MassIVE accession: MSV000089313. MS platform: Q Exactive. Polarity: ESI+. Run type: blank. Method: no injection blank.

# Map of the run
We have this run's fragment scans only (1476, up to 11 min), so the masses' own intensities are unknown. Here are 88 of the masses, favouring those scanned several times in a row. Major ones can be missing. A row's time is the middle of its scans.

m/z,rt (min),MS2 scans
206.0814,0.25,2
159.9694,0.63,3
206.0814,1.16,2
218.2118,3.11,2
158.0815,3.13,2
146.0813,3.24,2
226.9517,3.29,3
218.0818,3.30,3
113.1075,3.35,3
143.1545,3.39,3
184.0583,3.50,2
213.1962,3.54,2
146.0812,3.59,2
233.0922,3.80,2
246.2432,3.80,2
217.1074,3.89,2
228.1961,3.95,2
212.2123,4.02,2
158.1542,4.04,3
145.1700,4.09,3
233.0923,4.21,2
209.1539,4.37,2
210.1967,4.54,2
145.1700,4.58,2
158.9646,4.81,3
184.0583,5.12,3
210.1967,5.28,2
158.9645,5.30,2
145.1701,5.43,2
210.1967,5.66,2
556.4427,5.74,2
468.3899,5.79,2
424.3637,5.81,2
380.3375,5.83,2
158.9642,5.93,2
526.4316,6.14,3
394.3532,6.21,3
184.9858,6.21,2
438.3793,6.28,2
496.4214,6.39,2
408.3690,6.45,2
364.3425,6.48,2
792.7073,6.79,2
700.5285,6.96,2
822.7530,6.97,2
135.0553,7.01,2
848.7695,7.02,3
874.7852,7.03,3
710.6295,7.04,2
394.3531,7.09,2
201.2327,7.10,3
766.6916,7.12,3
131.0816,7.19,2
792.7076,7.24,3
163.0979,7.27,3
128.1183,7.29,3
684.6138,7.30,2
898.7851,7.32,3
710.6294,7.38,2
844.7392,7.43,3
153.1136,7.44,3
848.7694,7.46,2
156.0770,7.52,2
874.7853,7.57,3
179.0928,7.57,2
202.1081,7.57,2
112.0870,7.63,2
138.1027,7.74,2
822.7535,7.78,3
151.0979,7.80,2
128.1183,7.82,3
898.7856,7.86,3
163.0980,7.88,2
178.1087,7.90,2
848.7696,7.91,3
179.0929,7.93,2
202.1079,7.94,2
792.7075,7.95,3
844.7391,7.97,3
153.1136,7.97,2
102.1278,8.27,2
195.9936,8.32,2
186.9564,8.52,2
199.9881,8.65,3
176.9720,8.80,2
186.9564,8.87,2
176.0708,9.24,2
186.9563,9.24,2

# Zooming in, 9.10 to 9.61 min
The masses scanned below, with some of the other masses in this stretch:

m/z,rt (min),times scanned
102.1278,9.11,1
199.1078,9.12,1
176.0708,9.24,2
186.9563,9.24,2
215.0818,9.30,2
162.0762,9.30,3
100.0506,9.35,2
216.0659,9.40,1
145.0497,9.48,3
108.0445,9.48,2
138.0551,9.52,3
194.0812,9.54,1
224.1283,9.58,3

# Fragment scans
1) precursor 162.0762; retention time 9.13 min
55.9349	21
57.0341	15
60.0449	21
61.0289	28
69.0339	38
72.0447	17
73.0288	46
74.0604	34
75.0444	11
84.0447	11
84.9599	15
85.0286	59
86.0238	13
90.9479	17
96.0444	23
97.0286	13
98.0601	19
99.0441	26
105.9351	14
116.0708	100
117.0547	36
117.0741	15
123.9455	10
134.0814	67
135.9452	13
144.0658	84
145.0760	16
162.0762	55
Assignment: The ion is C6H12NO4+.
Assigned peaks:
- 57.0341 = C3H5O+ (C3H7NO3 lost)
- 60.0449 = C2H6NO+ (C4H6O3 lost)
- 61.0289 = C2H5O2+ (C4H7NO2 lost)
- 69.0339 = C4H5O+ (C2H7NO3 lost)
- 72.0447 = C3H6NO+ (C3H6O3 lost)
- 73.0288 = C3H5O2+ (C3H7NO2 lost)
- 74.0604 = C3H8NO+ (C3H4O3 lost)
- 75.0444 = C3H7O2+ (C3H5NO2 lost)
- 84.0447 = C4H6NO+ (C2H6O3 lost)
- 85.0286 = C4H5O2+ (C2H7NO2 lost)
- 86.0238 = C3H4NO2+ (C3H8O2 lost)
- 96.0444 = C5H6NO+
- 97.0286 = C5H5O2+
- 98.0601 = C5H8NO+ (CH2O2 + H2O lost)
- 99.0441 = C5H7O2+ (CH5NO2 lost)
- 116.0708 = C5H10NO2+ (CH2O2 lost)
- 117.0547 = C5H9O3+ (CH3NO lost)
- 134.0814 = C5H12NO3+ (CO lost)
- 144.0658 = C6H10NO3+ (H2O lost)
- 162.0762 = C6H12NO4+ precursor

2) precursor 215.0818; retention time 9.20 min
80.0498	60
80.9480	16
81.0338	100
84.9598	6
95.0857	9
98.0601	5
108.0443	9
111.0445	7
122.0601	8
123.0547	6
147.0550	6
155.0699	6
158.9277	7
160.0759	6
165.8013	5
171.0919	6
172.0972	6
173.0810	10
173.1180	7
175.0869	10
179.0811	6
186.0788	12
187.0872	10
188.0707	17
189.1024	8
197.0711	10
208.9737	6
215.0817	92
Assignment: The ion is C12H11N2O2+.
Assigned peaks:
- 80.0498 = C5H6N+ (C7H5NO2 lost)
- 81.0338 = C5H5O+ (C7H6N2O lost)
- 108.0443 = C6H6NO+ (C6H5NO lost)
- 111.0445 = C6H7O2+ (C6H4N2 lost)
- 122.0601 = C7H8NO+ (C5H3NO lost)
- 123.0547 = C6H7N2O+ (C6H4O lost)
- 147.0550 = C8H7N2O+ (C4H4O lost)
- 160.0759 = C10H10NO+ (C2HNO lost)
- 171.0919 = C11H11N2+ (CO2 lost)
- 186.0788 = C11H10N2O+•
- 187.0872 = C11H11N2O+ (CO lost)
- 188.0707 = C11H10NO2+ (HCN lost)
- 197.0711 = C12H9N2O+ (H2O lost)
- 215.0817 = C12H11N2O2+ precursor

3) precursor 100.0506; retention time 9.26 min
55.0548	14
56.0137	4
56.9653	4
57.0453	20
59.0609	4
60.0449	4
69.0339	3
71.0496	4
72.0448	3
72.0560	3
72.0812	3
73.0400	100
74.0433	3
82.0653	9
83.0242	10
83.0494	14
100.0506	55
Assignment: Likely formula C3H5N3O ([M+H]+, ion C3H6N3O+).
Assigned peaks:
- 56.0137 = C2H2NO+ (CH4N2 lost)
- 57.0453 = C2H5N2+ (HNCO lost)
- 60.0449 = C2H6NO+ (CN2 lost)
- 73.0400 = C2H5N2O+ (HCN lost)
- 83.0242 = C3H3N2O+ (NH3 lost)
- 100.0506 = C3H6N3O+ precursor
Structure candidates for C3H5N3O [M+H]+, most likely first:
- cyanomethylurea, N#CCNC(N)=O 0.13
- 5-amino-1H-imidazol-4-ol, Nc1[nH]cnc1O 0.07
- N=C1OC(=N)C1N (in silico) 0.06
- 4-amino-1,3-dihydroimidazol-2-one, Nc1c[nH]c(=O)[nH]1 0.05
- 2,5-dihydro-1H-1,3,5-triazin-6-one, O=C1NC=NCN1 0.05
- none of these 0.64

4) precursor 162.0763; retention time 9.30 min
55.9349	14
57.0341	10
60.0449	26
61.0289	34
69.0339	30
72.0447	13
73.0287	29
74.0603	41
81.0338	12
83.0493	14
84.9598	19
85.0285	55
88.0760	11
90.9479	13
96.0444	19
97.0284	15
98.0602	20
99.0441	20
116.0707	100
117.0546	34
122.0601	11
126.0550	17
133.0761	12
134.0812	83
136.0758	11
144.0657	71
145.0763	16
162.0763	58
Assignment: The ion is C6H12NO4+.
Assigned peaks:
- 57.0341 = C3H5O+ (C3H7NO3 lost)
- 60.0449 = C2H6NO+ (C4H6O3 lost)
- 61.0289 = C2H5O2+ (C4H7NO2 lost)
- 69.0339 = C4H5O+ (C2H7NO3 lost)
- 72.0447 = C3H6NO+ (C3H6O3 lost)
- 73.0287 = C3H5O2+ (C3H7NO2 lost)
- 74.0603 = C3H8NO+ (C3H4O3 lost)
- 81.0338 = C5H5O+
- 83.0493 = C5H7O+ (CH5NO3 lost)
- 85.0285 = C4H5O2+ (C2H7NO2 lost)
- 88.0760 = C4H10NO+ (C2H2O3 lost)
- 96.0444 = C5H6NO+
- 97.0284 = C5H5O2+
- 98.0602 = C5H8NO+ (CH2O2 + H2O lost)
- 99.0441 = C5H7O2+ (CH5NO2 lost)
- 116.0707 = C5H10NO2+ (CH2O2 lost)
- 117.0546 = C5H9O3+ (CH3NO lost)
- 126.0550 = C6H8NO2+ (2 H2O lost)
- 134.0812 = C5H12NO3+ (CO lost)
- 144.0657 = C6H10NO3+ (H2O lost)
- 162.0763 = C6H12NO4+ precursor

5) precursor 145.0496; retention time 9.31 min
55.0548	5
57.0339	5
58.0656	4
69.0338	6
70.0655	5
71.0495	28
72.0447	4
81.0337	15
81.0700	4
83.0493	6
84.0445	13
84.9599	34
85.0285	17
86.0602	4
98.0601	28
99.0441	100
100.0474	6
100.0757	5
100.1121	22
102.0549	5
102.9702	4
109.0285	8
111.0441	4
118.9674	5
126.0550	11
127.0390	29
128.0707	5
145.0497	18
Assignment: The ion is C6H9O4+.
Assigned peaks:
- 55.0548 = C4H7+ (C2H2O4 lost)
- 57.0339 = C3H5O+ (C3H4O3 lost)
- 69.0338 = C4H5O+ (C2H4O3 lost)
- 71.0495 = C4H7O+ (C2H2O3 lost)
- 81.0337 = C5H5O+ (CH2O2 + H2O lost)
- 83.0493 = C5H7O+ (CH2O3 lost)
- 85.0285 = C4H5O2+ (C2H4O2 lost)
- 99.0441 = C5H7O2+ (CH2O2 lost)
- 109.0285 = C6H5O2+ (2 H2O lost)
- 127.0390 = C6H7O3+ (H2O lost)
- 145.0497 = C6H9O4+ precursor

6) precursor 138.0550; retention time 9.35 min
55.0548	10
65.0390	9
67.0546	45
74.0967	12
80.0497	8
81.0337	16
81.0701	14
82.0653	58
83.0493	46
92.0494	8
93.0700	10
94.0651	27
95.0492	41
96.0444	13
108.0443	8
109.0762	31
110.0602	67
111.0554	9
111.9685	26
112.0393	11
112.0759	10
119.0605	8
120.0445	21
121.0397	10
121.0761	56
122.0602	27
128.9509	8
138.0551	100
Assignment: The ion is C7H8NO2+.
Assigned peaks:
- 55.0548 = C4H7+ (C3HNO2 lost)
- 65.0390 = C5H5+ (C2H3NO2 lost)
- 67.0546 = C5H7+ (C2HNO2 lost)
- 80.0497 = C5H6N+ (C2H2O2 lost)
- 81.0337 = C5H5O+ (C2H3NO lost)
- 82.0653 = C5H8N+ (C2O2 lost)
- 83.0493 = C5H7O+ (C2HNO lost)
- 92.0494 = C6H6N+ (CH2O2 lost)
- 94.0651 = C6H8N+ (CO2 lost)
- 95.0492 = C6H7O+ (HNCO lost)
- 96.0444 = C5H6NO+ (C2H2O lost)
- 108.0443 = C6H6NO+ (CH2O lost)
- 110.0602 = C6H8NO+ (CO lost)
- 112.0393 = C5H6NO2+ (C2H2 lost)
- 120.0445 = C7H6NO+ (H2O lost)
- 138.0551 = C7H8NO2+ precursor

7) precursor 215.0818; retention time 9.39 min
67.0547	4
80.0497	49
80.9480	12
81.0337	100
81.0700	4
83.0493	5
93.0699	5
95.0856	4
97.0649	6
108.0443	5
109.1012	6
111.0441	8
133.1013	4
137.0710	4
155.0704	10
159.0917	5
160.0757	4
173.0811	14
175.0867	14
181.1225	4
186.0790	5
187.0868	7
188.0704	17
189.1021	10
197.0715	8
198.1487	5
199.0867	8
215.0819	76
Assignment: The ion is C12H11N2O2+.
Assigned peaks:
- 80.0497 = C5H6N+ (C7H5NO2 lost)
- 81.0337 = C5H5O+ (C7H6N2O lost)
- 83.0493 = C5H7O+ (C7H4N2O lost)
- 108.0443 = C6H6NO+ (C6H5NO lost)
- 111.0441 = C6H7O2+ (C6H4N2 lost)
- 159.0917 = C10H11N2+ (C2O2 lost)
- 187.0868 = C11H11N2O+ (CO lost)
- 188.0704 = C11H10NO2+ (HCN lost)
- 197.0715 = C12H9N2O+ (H2O lost)
- 215.0819 = C12H11N2O2+ precursor

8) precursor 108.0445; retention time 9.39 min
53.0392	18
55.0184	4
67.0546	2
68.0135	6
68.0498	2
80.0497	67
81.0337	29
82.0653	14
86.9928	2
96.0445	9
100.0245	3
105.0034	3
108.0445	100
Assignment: The ion is C6H6NO+.
Assigned peaks:
- 53.0392 = C4H5+ (C2HNO lost)
- 55.0184 = C3H3O+ (C3H3N lost)
- 68.0135 = C3H2NO+ (C3H4 lost)
- 80.0497 = C5H6N+ (CO lost)
- 81.0337 = C5H5O+ (HCN lost)
- 108.0445 = C6H6NO+ precursor

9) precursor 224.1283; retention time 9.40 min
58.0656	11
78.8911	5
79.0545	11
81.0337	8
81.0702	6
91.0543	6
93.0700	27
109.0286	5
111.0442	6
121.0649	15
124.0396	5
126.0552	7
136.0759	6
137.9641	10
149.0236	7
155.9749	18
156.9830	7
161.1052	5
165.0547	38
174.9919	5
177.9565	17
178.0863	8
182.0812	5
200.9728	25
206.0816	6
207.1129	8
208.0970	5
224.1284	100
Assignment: The ion is C12H18NO3+.
Assigned peaks:
- 58.0656 = C3H8N+ (C9H10O3 lost)
- 79.0545 = C6H7+ (C6H11NO3 lost)
- 81.0337 = C5H5O+ (C7H13NO2 lost)
- 81.0702 = C6H9+ (C6H9NO3 lost)
- 91.0543 = C7H7+ (C5H11NO3 lost)
- 93.0700 = C7H9+ (C5H9NO3 lost)
- 109.0286 = C6H5O2+ (C6H13NO lost)
- 111.0442 = C6H7O2+ (C6H11NO lost)
- 121.0649 = C8H9O+ (C4H9NO2 lost)
- 124.0396 = C6H6NO2+ (C6H12O lost)
- 126.0552 = C6H8NO2+ (C6H10O lost)
- 136.0759 = C8H10NO+ (C4H8O2 lost)
- 165.0547 = C9H9O3+ (C3H9N lost)
- 178.0863 = C10H12NO2+ (C2H6O lost)
- 182.0812 = C9H12NO3+ (C3H6 lost)
- 208.0970 = C11H14NO3+ (CH4 lost)
- 224.1284 = C12H18NO3+ precursor

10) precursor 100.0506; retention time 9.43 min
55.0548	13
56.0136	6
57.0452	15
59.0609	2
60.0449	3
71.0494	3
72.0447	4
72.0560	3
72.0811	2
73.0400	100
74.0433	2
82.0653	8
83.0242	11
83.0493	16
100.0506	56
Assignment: Likely formula C3H5N3O ([M+H]+, ion C3H6N3O+).
Assigned peaks:
- 56.0136 = C2H2NO+ (CH4N2 lost)
- 57.0452 = C2H5N2+ (HNCO lost)
- 73.0400 = C2H5N2O+ (HCN lost)
- 83.0242 = C3H3N2O+ (NH3 lost)
- 100.0506 = C3H6N3O+ precursor
Structure candidates for C3H5N3O [M+H]+, most likely first:
- cyanomethylurea, N#CCNC(N)=O 0.13
- 5-amino-1H-imidazol-4-ol, Nc1[nH]cnc1O 0.07
- N=C1OC(=N)C1N (in silico) 0.06
- 4-amino-1,3-dihydroimidazol-2-one, Nc1c[nH]c(=O)[nH]1 0.05
- 2,5-dihydro-1H-1,3,5-triazin-6-one, O=C1NC=NCN1 0.05
- none of these 0.64

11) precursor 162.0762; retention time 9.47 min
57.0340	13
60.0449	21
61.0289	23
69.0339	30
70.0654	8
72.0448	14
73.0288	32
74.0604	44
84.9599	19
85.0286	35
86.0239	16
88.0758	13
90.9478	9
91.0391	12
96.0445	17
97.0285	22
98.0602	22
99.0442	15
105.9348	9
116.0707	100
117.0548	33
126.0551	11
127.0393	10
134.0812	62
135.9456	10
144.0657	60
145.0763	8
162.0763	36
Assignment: The ion is C6H12NO4+.
Assigned peaks:
- 57.0340 = C3H5O+ (C3H7NO3 lost)
- 60.0449 = C2H6NO+ (C4H6O3 lost)
- 61.0289 = C2H5O2+ (C4H7NO2 lost)
- 69.0339 = C4H5O+ (C2H7NO3 lost)
- 70.0654 = C4H8N+ (C2H4O4 lost)
- 72.0448 = C3H6NO+ (C3H6O3 lost)
- 73.0288 = C3H5O2+ (C3H7NO2 lost)
- 74.0604 = C3H8NO+ (C3H4O3 lost)
- 85.0286 = C4H5O2+ (C2H7NO2 lost)
- 86.0239 = C3H4NO2+ (C3H8O2 lost)
- 88.0758 = C4H10NO+ (C2H2O3 lost)
- 91.0391 = C3H7O3+ (C3H5NO lost)
- 96.0445 = C5H6NO+
- 97.0285 = C5H5O2+
- 98.0602 = C5H8NO+ (CH2O2 + H2O lost)
- 99.0442 = C5H7O2+ (CH5NO2 lost)
- 116.0707 = C5H10NO2+ (CH2O2 lost)
- 117.0548 = C5H9O3+ (CH3NO lost)
- 126.0551 = C6H8NO2+ (2 H2O lost)
- 127.0393 = C6H7O3+ (H2O + NH3 lost)
- 134.0812 = C5H12NO3+ (CO lost)
- 144.0657 = C6H10NO3+ (H2O lost)
- 162.0763 = C6H12NO4+ precursor

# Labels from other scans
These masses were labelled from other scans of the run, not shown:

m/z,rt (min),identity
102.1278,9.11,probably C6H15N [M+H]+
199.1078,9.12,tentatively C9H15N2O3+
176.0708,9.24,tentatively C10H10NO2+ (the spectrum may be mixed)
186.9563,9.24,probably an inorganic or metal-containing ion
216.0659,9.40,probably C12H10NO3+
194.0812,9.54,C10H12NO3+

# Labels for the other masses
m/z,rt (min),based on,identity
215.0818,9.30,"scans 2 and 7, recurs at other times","C12H11N2O2+ (perhaps background, or a peak's tail)"
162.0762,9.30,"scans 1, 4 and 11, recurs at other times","C6H12NO4+ (perhaps background, or a peak's tail)"
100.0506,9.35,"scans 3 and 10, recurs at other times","probably C3H5N3O [M+H]+ (perhaps background, or a peak's tail)"
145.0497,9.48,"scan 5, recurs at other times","C6H9O4+ (perhaps background, or a peak's tail)"
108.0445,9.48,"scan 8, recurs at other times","C6H6NO+ (perhaps background, or a peak's tail)"
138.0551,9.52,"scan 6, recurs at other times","C7H8NO2+ (perhaps background, or a peak's tail)"
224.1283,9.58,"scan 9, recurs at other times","C12H18NO3+ (perhaps background, or a peak's tail)"